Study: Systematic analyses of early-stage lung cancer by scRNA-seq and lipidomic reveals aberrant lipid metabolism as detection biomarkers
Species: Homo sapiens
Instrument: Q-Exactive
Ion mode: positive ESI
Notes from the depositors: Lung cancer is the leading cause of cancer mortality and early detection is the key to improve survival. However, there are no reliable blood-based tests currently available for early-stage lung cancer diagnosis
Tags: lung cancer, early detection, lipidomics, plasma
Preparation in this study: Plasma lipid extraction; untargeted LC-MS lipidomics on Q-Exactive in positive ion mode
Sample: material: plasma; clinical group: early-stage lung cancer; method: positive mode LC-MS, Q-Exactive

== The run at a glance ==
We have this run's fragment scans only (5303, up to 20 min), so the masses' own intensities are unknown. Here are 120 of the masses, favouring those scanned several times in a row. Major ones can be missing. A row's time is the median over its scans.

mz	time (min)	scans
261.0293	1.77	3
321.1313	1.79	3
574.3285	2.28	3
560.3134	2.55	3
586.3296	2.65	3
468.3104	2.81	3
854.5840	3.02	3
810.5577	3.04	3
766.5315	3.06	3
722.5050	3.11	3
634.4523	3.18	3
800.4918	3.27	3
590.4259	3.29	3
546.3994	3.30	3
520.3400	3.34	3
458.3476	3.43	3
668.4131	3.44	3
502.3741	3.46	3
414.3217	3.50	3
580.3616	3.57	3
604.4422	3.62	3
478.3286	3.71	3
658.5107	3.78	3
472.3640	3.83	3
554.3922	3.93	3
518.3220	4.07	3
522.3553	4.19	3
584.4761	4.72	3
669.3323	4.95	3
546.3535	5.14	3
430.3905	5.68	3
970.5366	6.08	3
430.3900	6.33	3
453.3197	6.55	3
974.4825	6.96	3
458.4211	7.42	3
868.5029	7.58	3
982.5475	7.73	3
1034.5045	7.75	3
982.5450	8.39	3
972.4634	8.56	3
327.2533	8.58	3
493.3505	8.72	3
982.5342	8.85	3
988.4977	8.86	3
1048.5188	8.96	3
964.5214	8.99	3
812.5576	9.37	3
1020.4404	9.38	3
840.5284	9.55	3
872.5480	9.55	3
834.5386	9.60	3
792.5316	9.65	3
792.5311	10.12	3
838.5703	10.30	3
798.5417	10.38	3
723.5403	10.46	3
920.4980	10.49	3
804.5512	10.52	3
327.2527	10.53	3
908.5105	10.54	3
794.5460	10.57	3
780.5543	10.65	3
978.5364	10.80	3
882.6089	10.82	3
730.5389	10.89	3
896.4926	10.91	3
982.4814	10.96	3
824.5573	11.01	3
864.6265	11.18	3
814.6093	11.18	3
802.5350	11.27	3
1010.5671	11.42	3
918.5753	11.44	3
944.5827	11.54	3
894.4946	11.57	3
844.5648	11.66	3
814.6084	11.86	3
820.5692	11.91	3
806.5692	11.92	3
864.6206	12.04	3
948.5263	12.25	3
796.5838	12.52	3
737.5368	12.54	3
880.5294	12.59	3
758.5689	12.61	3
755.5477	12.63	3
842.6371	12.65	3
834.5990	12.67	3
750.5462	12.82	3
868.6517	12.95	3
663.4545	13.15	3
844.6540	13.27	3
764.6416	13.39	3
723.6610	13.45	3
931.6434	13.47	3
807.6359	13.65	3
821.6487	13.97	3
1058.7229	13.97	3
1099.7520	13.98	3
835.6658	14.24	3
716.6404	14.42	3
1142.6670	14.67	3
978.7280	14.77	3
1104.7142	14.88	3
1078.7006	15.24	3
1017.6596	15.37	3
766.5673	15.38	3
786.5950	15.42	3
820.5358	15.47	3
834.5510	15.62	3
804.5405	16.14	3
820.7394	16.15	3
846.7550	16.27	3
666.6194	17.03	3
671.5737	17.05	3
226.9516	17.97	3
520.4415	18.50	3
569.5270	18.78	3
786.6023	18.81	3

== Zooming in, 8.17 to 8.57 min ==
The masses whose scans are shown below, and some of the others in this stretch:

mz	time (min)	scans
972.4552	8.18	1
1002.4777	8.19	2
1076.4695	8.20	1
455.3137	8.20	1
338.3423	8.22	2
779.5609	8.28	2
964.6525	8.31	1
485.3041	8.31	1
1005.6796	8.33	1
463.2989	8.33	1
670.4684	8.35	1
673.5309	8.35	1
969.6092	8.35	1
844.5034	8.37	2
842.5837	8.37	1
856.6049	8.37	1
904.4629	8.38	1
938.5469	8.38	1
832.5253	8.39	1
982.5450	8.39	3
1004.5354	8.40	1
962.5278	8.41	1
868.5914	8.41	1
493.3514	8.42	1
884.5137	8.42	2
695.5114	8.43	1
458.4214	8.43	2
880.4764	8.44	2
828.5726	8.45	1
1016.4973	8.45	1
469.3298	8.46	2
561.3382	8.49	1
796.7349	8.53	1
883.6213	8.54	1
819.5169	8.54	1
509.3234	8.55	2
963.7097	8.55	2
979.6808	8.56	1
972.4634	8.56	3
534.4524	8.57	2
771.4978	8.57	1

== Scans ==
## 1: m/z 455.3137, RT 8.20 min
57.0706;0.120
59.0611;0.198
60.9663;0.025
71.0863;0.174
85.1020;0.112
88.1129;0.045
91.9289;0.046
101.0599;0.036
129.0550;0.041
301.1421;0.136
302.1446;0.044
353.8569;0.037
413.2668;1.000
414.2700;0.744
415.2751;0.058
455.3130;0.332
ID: Best ion formula, uncertain: C27H44NaO4+. (p = 0.58).
Ranked candidates for C27H44O4 [M+Na]+: 0.29 1-O-hexadecyl 2-O-propan-2-yl benzene-1,2-dicarboxylate, CCCCCCCCCCCCCCCCOC(=O)c1ccccc1C(=O)OC(C)C; 0.71 something else
Assigned peaks: m/z 57.0706 C4H9+; m/z 71.0863 C5H11+; m/z 85.1020 C6H13+; m/z 129.0550 C6H9O3+; m/z 301.1421 C16H22NaO4+ loss of C11H22; m/z 413.2668 C24H38NaO4+ loss of C3H6; m/z 455.3130 C27H44NaO4+ (precursor)

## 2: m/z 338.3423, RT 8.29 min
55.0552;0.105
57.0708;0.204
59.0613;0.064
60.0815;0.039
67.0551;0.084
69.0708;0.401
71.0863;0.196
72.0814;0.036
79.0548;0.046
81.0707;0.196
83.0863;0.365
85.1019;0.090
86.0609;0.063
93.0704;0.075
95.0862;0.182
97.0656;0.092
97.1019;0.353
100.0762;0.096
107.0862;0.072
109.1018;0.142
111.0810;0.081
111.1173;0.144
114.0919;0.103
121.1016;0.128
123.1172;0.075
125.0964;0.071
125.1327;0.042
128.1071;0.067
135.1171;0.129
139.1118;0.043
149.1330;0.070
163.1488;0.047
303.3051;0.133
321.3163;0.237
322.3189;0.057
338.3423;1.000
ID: Likely formula C22H43NO ([M+H]+, ion C22H44NO+). (p = 0.94). Class: Fatty Acyls.
Assigned peaks: m/z 55.0552 C4H7+; m/z 57.0708 C4H9+; m/z 60.0815 C3H10N+; m/z 67.0551 C5H7+; m/z 69.0708 C5H9+; m/z 71.0863 C5H11+; m/z 72.0814 C4H10N+; m/z 79.0548 C6H7+; m/z 81.0707 C6H9+; m/z 83.0863 C6H11+; m/z 85.1019 C6H13+; m/z 86.0609 C4H8NO+; m/z 93.0704 C7H9+; m/z 95.0862 C7H11+; m/z 97.0656 C6H9O+; m/z 97.1019 C7H13+; m/z 100.0762 C5H10NO+; m/z 107.0862 C8H11+; m/z 109.1018 C8H13+; m/z 111.0810 C7H11O+; m/z 111.1173 C8H15+; m/z 114.0919 C6H12NO+; m/z 121.1016 C9H13+; m/z 123.1172 C9H15+; m/z 125.0964 C8H13O+; m/z 125.1327 C9H17+; m/z 128.1071 C7H14NO+; m/z 135.1171 C10H15+; m/z 139.1118 C9H15O+ loss of C13H29N; m/z 149.1330 C11H17+; m/z 163.1488 C12H19+; m/z 303.3051 C22H39+ loss of H2O + NH3; m/z 321.3163 C22H41O+ loss of NH3; m/z 338.3423 C22H44NO+ (precursor)

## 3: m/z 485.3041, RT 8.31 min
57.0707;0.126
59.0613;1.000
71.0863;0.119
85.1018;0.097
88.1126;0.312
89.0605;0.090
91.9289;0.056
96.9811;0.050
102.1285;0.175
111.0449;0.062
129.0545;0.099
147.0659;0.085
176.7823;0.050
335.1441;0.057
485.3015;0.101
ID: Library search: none. Tentative formulas, best first: C25H45N2O5S+ 0.25. Small ions: 111.0449 C6H7O2+, 102.1285 C6H16N+, 89.0605 C4H9O2+, 88.1126 C5H14N+, 85.1018 C6H13+, 71.0863 C5H11+, 59.0613 C2H7N2+, 57.0707 C4H9+.

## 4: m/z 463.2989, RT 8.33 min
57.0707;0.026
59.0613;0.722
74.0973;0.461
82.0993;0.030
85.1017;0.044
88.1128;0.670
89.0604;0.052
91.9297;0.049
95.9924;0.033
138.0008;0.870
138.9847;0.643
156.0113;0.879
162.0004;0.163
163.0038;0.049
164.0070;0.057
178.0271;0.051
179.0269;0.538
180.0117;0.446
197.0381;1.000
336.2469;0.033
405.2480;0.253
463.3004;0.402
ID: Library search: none. No confident formula. Small ions: 89.0604 C4H9O2+, 88.1128 C5H14N+, 74.0973 C4H12N+, 59.0613 C2H7N2+.

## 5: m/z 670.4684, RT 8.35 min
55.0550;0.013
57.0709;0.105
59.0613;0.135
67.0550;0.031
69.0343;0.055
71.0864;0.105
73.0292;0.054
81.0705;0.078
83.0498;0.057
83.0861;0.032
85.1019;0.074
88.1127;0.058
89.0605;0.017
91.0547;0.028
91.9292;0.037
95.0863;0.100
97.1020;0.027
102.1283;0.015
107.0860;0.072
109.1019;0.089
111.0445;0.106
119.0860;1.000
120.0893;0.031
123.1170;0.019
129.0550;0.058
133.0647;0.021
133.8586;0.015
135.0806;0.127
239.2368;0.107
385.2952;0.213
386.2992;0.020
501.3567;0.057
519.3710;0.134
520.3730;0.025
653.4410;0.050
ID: Likely formula C40H60O7 ([M+NH4]+, ion C40H64NO7+). (p = 0.81).
Assigned peaks: m/z 57.0709 C4H9+; m/z 69.0343 C4H5O+; m/z 71.0864 C5H11+; m/z 73.0292 C3H5O2+; m/z 81.0705 C6H9+; m/z 83.0498 C5H7O+; m/z 85.1019 C6H13+; m/z 95.0863 C7H11+; m/z 107.0860 C8H11+; m/z 109.1019 C8H13+; m/z 111.0445 C6H7O2+; m/z 119.0860 C9H11+; m/z 129.0550 C6H9O3+; m/z 135.0806 C9H11O+; m/z 239.2368 C16H31O+; m/z 385.2952 C22H41O5+; m/z 519.3710 C31H51O6+ loss of C9H13NO; m/z 653.4410 C40H61O7+ loss of NH3

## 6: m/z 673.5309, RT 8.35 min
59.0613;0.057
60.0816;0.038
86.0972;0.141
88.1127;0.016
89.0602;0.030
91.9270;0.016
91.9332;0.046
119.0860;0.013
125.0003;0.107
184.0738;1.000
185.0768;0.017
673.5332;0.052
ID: [M+H]+ of SM 32:2;O2, C37H73N2O6P (rule-based lipid annotation).
Assigned peaks: m/z 59.0613 C2H7N2+; m/z 86.0972 C5H12N+; m/z 125.0003 C2H6O4P+; m/z 184.0738 C5H15NO4P+; m/z 673.5332 C37H74N2O6P+ (precursor)

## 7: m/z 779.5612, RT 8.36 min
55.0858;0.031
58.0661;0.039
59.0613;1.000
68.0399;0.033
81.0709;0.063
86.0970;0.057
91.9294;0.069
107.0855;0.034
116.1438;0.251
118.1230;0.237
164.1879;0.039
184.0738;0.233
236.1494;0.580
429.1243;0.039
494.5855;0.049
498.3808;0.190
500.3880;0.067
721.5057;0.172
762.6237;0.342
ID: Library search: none. No confident formula. Small ions: 118.1230 C6H16NO+, 116.1438 C7H18N+, 86.0970 C5H12N+, 81.0709 C6H9+, 59.0613 C2H7N2+.

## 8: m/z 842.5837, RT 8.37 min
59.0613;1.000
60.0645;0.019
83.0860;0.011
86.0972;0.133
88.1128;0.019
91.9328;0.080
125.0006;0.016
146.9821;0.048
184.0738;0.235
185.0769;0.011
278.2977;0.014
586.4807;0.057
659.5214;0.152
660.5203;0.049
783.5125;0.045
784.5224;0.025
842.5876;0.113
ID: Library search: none. No confident formula. Small ions: 86.0972 C5H12N+, 59.0613 C2H7N2+.

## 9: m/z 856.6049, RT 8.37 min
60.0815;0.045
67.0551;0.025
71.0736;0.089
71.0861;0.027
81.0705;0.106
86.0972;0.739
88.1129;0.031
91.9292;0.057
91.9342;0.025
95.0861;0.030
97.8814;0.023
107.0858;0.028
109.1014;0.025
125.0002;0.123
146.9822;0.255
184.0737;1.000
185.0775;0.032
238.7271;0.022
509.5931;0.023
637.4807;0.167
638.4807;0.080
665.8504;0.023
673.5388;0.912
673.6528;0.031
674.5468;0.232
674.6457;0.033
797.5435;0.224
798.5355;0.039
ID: Best ion formula, uncertain: C45H88NNaO10P+. This ion alone may not settle the call. (p = 0.84).
Assigned peaks: m/z 60.0815 C3H10N+; m/z 81.0705 C6H9+; m/z 86.0972 C5H12N+; m/z 146.9822 C2H5NaO4P+; m/z 637.4807 C34H70O8P+; m/z 638.4807 C33H69NO8P+

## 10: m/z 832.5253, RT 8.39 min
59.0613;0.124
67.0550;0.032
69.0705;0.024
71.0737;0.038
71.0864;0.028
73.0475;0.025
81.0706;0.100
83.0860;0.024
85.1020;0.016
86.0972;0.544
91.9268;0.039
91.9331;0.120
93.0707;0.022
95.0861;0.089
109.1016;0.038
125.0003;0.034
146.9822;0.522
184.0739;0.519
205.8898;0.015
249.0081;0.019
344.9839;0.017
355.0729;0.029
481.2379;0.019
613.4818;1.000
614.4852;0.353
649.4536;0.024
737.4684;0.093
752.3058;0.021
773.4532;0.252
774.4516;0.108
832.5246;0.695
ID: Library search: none. No confident formula. Mass differences fit C3H9N to 773.4532. Small ions: 95.0861 C7H11+, 86.0972 C5H12N+, 81.0706 C6H9+, 59.0613 C2H7N2+.

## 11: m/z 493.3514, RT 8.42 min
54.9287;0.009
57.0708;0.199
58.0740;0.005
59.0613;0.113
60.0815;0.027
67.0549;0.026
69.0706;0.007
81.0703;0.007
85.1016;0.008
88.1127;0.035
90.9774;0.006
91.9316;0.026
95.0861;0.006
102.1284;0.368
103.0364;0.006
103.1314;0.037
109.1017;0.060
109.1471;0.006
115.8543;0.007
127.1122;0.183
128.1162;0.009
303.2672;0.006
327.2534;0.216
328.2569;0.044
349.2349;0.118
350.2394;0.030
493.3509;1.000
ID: Ion formula C27H50NaO6+; adduct and structure open. (p = 0.99). Class: Glycerolipids.
Assigned peaks: m/z 57.0708 C4H9+; m/z 67.0549 C5H7+; m/z 109.1017 C8H13+; m/z 127.1122 C8H15O+; m/z 349.2349 C19H34NaO4+ loss of C8H16O2; m/z 493.3509 C27H50NaO6+ (precursor)

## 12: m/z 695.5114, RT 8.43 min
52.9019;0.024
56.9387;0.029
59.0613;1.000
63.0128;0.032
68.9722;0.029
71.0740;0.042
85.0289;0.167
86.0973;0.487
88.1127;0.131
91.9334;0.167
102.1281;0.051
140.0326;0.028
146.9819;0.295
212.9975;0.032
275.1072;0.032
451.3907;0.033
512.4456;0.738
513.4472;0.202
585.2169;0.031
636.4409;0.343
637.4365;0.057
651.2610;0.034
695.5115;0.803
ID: Appears at about the same time as scan 6, and together they fit one molecule, C37H73N2O6P, as [M+H]+ there and [M+Na]+ here. The ion is then C37H73N2NaO6P+.
Assigned peaks: m/z 59.0613 C2H7N2+; m/z 85.0289 C4H5O2+; m/z 86.0973 C5H12N+; m/z 88.1127 C5H14N+; m/z 102.1281 C6H16N+; m/z 146.9819 C2H5NaO4P+; m/z 636.4409 C34H64NNaO6P+ loss of C3H9N; m/z 637.4365 C33H63N2NaO6P+ loss of C4H10; m/z 695.5115 C37H73N2NaO6P+ (precursor)

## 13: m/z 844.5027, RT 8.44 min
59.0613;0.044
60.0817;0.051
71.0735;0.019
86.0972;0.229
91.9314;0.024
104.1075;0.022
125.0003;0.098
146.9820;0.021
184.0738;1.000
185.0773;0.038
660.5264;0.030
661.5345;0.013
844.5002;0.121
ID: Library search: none. No confident formula. Small ions: 86.0972 C5H12N+, 60.0817 C3H10N+.

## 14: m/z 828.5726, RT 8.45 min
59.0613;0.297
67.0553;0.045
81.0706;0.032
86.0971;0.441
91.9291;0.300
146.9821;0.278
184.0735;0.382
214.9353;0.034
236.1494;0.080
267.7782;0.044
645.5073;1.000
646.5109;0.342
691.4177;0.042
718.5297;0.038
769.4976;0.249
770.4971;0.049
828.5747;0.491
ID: A weak lead: PC 35:1;O2, C43H84NO10P, [M+Na]+. (p = 0.58).
Assigned peaks: m/z 67.0553 C5H7+; m/z 86.0971 C5H12N+; m/z 146.9821 C2H5NaO4P+; m/z 236.1494 C10H22NO5+; m/z 770.4971 C39H74NNaO10P+ loss of C4H10; m/z 828.5747 C43H84NNaO10P+ (precursor)

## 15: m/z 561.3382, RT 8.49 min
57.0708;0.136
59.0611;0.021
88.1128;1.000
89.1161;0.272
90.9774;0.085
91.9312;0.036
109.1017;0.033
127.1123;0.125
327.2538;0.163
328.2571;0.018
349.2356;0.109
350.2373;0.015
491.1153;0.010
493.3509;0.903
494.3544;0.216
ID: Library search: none. No confident formula. Small ions: 88.1128 C5H14N+, 57.0708 C4H9+.

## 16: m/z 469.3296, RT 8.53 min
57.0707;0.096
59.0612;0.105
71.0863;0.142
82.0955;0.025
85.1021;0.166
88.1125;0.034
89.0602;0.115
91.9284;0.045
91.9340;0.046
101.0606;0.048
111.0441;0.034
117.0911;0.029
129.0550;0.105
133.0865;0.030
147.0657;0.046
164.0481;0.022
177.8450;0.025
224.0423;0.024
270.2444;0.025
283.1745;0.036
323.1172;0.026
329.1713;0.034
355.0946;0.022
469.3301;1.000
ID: Best ion formula, uncertain: C28H46NaO4+. This ion alone may not settle the call. (p = 0.55).
Assigned peaks: m/z 57.0707 C4H9+; m/z 71.0863 C5H11+; m/z 85.1021 C6H13+; m/z 101.0606 C5H9O2+; m/z 111.0441 C6H7O2+; m/z 117.0911 C6H13O2+; m/z 129.0550 C6H9O3+; m/z 147.0657 C6H11O4+; m/z 164.0481 C9H8O3+•; m/z 469.3301 C28H46NaO4+ (precursor)

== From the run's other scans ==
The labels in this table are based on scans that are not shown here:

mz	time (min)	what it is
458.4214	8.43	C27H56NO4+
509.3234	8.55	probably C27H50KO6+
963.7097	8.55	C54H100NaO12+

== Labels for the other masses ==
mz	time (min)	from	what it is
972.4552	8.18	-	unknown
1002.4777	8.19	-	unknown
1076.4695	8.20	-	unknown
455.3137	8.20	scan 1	tentatively C27H44NaO4+
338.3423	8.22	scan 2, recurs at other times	probably C22H43NO [M+H]+ (perhaps background, or a peak's tail)
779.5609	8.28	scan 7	unknown
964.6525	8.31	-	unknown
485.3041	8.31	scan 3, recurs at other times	unknown (perhaps background, or a peak's tail)
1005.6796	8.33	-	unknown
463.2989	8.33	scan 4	unknown
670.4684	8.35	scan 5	probably C40H60O7 [M+NH4]+
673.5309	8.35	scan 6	SM 32:2;O2, C37H73N2O6P [M+H]+
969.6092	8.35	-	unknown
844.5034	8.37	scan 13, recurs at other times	unknown (perhaps background, or a peak's tail)
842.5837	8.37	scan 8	unknown
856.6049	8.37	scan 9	tentatively C45H88NNaO10P+
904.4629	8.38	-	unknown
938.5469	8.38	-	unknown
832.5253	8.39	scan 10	unknown
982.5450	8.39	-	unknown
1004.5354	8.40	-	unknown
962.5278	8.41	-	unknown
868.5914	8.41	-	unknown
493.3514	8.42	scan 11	C27H50NaO6+
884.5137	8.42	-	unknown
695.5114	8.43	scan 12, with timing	probably [M+Na]+ of the molecule that gives 673.5309 (SM 32:2;O2)
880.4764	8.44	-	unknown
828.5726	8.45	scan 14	tentatively PC 35:1;O2, C43H84NO10P [M+Na]+
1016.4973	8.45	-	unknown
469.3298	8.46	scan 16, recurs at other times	tentatively C28H46NaO4+ (perhaps background, or a peak's tail)
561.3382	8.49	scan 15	unknown
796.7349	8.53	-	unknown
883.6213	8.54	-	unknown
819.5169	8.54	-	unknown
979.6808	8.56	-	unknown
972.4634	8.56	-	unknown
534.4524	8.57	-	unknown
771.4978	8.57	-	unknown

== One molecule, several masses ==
- At 8.35 min, 2 masses probably come from one molecule, SM 32:2;O2 (C37H73N2O6P): 673.5309 [M+H]+ and 695.5114 [M+Na]+.